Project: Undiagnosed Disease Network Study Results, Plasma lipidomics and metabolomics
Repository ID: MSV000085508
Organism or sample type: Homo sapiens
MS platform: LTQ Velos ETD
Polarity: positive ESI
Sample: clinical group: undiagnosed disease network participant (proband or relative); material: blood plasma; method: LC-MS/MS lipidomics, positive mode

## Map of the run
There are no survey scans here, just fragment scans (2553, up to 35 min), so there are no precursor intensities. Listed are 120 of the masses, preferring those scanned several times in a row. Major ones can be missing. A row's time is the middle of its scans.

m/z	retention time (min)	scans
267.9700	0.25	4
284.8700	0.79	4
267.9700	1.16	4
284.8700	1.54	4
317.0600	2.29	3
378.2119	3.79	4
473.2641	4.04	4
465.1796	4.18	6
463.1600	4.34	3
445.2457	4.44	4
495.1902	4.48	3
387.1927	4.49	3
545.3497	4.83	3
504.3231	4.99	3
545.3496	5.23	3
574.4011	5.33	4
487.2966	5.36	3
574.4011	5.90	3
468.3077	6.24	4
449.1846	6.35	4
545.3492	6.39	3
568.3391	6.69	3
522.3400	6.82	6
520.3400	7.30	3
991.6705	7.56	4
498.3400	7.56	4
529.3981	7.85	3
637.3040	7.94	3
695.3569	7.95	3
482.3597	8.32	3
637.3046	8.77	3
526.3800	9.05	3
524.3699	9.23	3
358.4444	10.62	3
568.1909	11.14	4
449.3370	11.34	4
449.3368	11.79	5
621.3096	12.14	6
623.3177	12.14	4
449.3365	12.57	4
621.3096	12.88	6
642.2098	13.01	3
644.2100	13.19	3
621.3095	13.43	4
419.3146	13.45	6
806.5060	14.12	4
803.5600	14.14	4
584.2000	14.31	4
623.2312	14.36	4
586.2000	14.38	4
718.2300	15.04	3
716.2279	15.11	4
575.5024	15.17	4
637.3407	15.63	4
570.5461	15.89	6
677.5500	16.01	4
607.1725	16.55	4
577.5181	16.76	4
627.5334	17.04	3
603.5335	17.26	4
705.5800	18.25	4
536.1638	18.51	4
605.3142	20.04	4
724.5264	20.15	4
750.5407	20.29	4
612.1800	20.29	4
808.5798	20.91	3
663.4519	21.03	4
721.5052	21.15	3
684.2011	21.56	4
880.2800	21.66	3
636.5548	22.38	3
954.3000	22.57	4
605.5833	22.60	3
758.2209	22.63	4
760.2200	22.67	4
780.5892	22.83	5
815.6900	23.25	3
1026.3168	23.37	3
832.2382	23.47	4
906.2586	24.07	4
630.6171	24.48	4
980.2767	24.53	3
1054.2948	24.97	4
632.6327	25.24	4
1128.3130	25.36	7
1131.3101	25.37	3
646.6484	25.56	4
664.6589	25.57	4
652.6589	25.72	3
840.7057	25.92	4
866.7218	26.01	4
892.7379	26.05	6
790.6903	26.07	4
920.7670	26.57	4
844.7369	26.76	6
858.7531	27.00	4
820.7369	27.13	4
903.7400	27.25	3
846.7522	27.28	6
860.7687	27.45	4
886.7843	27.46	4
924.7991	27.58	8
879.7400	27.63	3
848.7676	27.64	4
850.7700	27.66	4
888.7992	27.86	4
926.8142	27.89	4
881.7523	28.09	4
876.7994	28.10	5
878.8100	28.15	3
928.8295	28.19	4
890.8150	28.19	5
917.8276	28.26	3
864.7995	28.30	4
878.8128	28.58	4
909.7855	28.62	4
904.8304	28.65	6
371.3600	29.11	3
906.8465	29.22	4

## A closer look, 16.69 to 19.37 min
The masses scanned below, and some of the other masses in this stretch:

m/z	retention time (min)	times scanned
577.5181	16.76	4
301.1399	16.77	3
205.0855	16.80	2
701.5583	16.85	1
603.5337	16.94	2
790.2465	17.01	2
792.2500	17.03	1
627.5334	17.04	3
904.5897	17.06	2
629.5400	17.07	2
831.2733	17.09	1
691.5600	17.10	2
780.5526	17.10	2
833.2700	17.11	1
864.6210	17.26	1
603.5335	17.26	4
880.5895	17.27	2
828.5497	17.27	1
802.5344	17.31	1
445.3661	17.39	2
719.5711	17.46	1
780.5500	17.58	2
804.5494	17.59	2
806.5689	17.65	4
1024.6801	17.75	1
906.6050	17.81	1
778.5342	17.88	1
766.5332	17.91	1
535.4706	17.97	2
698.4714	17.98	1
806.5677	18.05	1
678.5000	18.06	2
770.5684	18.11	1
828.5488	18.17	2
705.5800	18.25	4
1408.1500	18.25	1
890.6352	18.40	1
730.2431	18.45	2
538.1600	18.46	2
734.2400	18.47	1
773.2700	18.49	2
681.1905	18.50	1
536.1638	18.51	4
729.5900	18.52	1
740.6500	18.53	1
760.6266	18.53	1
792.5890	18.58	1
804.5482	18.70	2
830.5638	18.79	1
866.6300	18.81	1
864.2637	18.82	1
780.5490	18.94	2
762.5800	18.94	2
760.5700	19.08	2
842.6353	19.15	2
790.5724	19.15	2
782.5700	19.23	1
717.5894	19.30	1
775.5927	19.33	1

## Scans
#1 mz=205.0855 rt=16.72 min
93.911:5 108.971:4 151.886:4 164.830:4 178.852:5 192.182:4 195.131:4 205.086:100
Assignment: Best ion formula, uncertain: C12H13O3+. This scan alone may not settle the call.

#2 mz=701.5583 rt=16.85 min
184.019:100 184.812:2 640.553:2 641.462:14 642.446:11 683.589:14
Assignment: Best ion formula, uncertain: C39H78N2O6P+. This scan alone may not settle the call.

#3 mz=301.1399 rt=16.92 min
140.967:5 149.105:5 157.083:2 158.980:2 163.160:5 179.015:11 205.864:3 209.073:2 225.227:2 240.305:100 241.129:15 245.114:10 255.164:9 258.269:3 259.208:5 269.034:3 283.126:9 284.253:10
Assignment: Best ion formula, uncertain: C16H22NaO4+. Another ion of the same compound would help confirm this.

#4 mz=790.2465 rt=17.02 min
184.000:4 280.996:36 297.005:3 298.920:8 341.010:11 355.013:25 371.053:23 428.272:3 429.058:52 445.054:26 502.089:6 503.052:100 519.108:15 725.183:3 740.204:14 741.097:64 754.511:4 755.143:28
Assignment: Reads as siloxane background ion. This scan alone may not settle the call.

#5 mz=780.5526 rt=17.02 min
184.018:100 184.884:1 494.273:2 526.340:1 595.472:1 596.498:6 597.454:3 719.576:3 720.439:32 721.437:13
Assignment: Best ion formula, uncertain: C44H79NO8P+. Much of the strong signal is not assigned to this ion.

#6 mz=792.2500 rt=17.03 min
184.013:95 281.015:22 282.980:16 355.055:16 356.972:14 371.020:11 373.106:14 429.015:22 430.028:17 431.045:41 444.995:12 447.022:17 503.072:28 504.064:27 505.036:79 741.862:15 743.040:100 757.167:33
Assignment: Reads as siloxane background ion. This scan alone may not settle the call.

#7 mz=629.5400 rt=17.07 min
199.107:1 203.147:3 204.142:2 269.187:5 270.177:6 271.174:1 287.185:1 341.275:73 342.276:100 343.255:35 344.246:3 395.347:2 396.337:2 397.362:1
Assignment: Composition C41H71O4+; not identified further. What was isolated is the M+2 isotope of that ion.

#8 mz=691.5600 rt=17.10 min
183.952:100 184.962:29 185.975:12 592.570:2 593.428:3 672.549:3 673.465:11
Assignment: Reads as inorganic or metal-containing ion. This scan alone may not settle the call.

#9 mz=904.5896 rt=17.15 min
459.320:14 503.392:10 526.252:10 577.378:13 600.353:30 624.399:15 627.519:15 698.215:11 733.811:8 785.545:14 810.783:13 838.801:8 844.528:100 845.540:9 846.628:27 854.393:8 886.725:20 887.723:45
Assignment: Best ion formula, uncertain: C47H87NO13P+. This scan alone may not settle the call.

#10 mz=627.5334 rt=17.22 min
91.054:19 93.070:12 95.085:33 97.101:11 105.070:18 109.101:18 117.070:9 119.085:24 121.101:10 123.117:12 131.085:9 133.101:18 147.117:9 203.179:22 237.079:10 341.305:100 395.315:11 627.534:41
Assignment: Best ion formula, uncertain: C41H71O4+.

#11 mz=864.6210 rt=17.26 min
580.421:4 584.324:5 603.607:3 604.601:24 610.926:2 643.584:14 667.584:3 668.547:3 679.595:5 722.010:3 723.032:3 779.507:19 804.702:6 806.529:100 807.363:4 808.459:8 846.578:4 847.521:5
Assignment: Best ion formula, uncertain: C46H90NO11S+. Much of the strong signal is not assigned to this ion.

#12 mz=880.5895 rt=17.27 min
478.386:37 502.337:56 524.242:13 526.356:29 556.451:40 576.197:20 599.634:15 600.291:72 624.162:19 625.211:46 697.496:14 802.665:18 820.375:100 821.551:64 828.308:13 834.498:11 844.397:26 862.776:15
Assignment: Best ion formula, uncertain: C45H87NO13P+. This scan alone may not settle the call.

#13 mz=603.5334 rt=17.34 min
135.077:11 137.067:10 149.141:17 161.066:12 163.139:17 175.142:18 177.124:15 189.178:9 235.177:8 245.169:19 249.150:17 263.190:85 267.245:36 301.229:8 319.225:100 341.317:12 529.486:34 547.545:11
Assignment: Fragment formulas: 547.545 C37H71O2+, 249.150 C15H21O3+. Best ion formula, uncertain: C39H71O4+. Much of the strong signal is not assigned to this ion.

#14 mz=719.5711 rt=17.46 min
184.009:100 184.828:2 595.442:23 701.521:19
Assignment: Best ion formula, uncertain: C39H80N2O7P+. This scan alone may not settle the call.

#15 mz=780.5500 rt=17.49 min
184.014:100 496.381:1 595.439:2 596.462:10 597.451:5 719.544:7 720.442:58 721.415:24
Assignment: Best ion formula, uncertain: C44H79NO8P+.

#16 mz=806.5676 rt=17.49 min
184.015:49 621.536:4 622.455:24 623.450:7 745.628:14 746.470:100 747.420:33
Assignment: Best ion formula, uncertain: C46H81NO8P+. Much of the strong signal is not assigned to this ion.

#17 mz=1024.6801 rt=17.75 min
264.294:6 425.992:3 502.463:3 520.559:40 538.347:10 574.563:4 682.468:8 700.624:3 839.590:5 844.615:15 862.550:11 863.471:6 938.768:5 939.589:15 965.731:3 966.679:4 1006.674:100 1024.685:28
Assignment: Mass differences fit H2O to 1006.674. Best ion formula, uncertain: C52H98NO18+. This scan alone may not settle the call.

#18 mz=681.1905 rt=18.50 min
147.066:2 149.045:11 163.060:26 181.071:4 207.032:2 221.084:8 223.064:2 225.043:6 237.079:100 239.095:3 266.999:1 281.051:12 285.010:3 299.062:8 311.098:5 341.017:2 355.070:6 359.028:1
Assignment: Candidate ion formulas, none certain: C33H33N2O14+, score 0.14. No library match.

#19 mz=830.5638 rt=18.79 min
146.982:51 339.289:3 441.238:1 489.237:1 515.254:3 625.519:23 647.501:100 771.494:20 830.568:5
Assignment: Mass differences fit C3H9N to 771.494. Assigned product ions: 771.494 C43H73NaO8P+, 146.982 C2H5NaO4P+. Likely formula C46H82NO8P ([M+Na]+, ion C46H82NNaO8P+).

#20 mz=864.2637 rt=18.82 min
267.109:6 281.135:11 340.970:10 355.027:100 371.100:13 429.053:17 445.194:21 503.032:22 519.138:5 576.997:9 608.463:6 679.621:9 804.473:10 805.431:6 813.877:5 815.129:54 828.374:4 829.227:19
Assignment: Reads as siloxane background ion. This scan alone may not settle the call.

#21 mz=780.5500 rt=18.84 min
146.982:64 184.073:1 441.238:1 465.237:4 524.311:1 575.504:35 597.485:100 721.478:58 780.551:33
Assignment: Mass differences fit C3H9N to 721.478. Assigned ions: 721.478 C39H71NaO8P+, 575.504 C37H67O4+, 146.982 C2H5NaO4P+. Likely formula C42H80NO8P ([M+Na]+, ion C42H80NNaO8P+).

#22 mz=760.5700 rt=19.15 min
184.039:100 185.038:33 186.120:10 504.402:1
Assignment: Best ion formula, uncertain: C45H78NO8+.

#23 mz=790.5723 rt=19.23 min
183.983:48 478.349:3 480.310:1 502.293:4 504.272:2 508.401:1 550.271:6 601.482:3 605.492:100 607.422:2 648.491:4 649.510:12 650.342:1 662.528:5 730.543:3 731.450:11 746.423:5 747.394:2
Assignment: Best ion formula, uncertain: C46H81NO7P+. This scan alone may not settle the call.

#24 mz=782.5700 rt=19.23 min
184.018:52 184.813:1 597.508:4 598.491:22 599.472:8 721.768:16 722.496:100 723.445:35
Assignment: Best ion formula, uncertain: C44H81NO8P+. This scan alone may not settle the call. Much of the strong signal is not assigned to this ion.

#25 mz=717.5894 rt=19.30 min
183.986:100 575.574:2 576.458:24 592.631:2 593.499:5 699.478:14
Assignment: Best ion formula, uncertain: C40H82N2O6P+. This scan alone may not settle the call. Much of the strong signal is not assigned to this ion.

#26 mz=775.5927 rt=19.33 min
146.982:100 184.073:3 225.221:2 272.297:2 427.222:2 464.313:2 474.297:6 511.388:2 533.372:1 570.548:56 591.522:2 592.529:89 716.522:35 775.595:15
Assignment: Mass differences fit C3H9N to 716.522. Best ion formula, uncertain: C42H84N2O8P+. This scan alone may not settle the call.

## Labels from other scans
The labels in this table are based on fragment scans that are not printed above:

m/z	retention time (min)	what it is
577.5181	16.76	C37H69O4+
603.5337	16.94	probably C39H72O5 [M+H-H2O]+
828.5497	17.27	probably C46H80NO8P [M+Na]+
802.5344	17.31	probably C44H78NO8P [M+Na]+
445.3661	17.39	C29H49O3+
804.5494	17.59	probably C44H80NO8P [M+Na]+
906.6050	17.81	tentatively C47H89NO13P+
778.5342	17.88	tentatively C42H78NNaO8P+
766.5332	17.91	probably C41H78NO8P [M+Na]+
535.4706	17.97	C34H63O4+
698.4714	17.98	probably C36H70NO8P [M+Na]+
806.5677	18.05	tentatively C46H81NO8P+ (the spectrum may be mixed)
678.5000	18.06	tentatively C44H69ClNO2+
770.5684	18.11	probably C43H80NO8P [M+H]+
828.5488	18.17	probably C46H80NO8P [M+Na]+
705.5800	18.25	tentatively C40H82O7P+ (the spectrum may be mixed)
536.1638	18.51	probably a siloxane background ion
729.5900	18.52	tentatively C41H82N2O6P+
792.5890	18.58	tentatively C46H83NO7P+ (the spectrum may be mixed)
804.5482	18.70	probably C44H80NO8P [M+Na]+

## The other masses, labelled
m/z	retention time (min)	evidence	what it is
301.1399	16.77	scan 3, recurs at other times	tentatively C16H22NaO4+ (perhaps background, or a peak's tail)
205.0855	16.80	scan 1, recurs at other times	tentatively C12H13O3+ (perhaps background, or a peak's tail)
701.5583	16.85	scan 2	tentatively C39H78N2O6P+
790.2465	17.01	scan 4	probably a siloxane background ion
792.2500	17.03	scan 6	probably a siloxane background ion
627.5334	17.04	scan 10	tentatively C41H71O4+
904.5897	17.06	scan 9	tentatively C47H87NO13P+
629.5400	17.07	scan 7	perhaps an isotope peak of C41H71O4+
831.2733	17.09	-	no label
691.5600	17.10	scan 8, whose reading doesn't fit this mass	no label
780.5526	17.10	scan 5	tentatively C44H79NO8P+ (the spectrum may be mixed)
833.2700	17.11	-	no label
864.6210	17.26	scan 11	tentatively C46H90NO11S+ (the spectrum may be mixed)
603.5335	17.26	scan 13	tentatively C39H71O4+ (the spectrum may be mixed)
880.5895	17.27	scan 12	tentatively C45H87NO13P+
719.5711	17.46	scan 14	tentatively C39H80N2O7P+
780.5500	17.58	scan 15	tentatively C44H79NO8P+
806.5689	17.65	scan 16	tentatively C46H81NO8P+ (the spectrum may be mixed)
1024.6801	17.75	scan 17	tentatively C52H98NO18+
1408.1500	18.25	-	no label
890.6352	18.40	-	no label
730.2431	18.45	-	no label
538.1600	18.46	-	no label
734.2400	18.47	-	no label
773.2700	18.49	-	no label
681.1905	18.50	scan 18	no label
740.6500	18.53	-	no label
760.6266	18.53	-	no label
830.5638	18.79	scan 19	probably C46H82NO8P [M+Na]+
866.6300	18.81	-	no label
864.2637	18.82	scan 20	probably a siloxane background ion
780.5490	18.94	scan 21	probably C42H80NO8P [M+Na]+
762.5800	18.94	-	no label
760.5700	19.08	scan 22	tentatively C45H78NO8+
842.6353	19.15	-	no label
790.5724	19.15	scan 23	tentatively C46H81NO7P+
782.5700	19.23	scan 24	tentatively C44H81NO8P+ (the spectrum may be mixed)
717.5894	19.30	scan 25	tentatively C40H82N2O6P+ (the spectrum may be mixed)
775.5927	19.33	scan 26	tentatively C42H84N2O8P+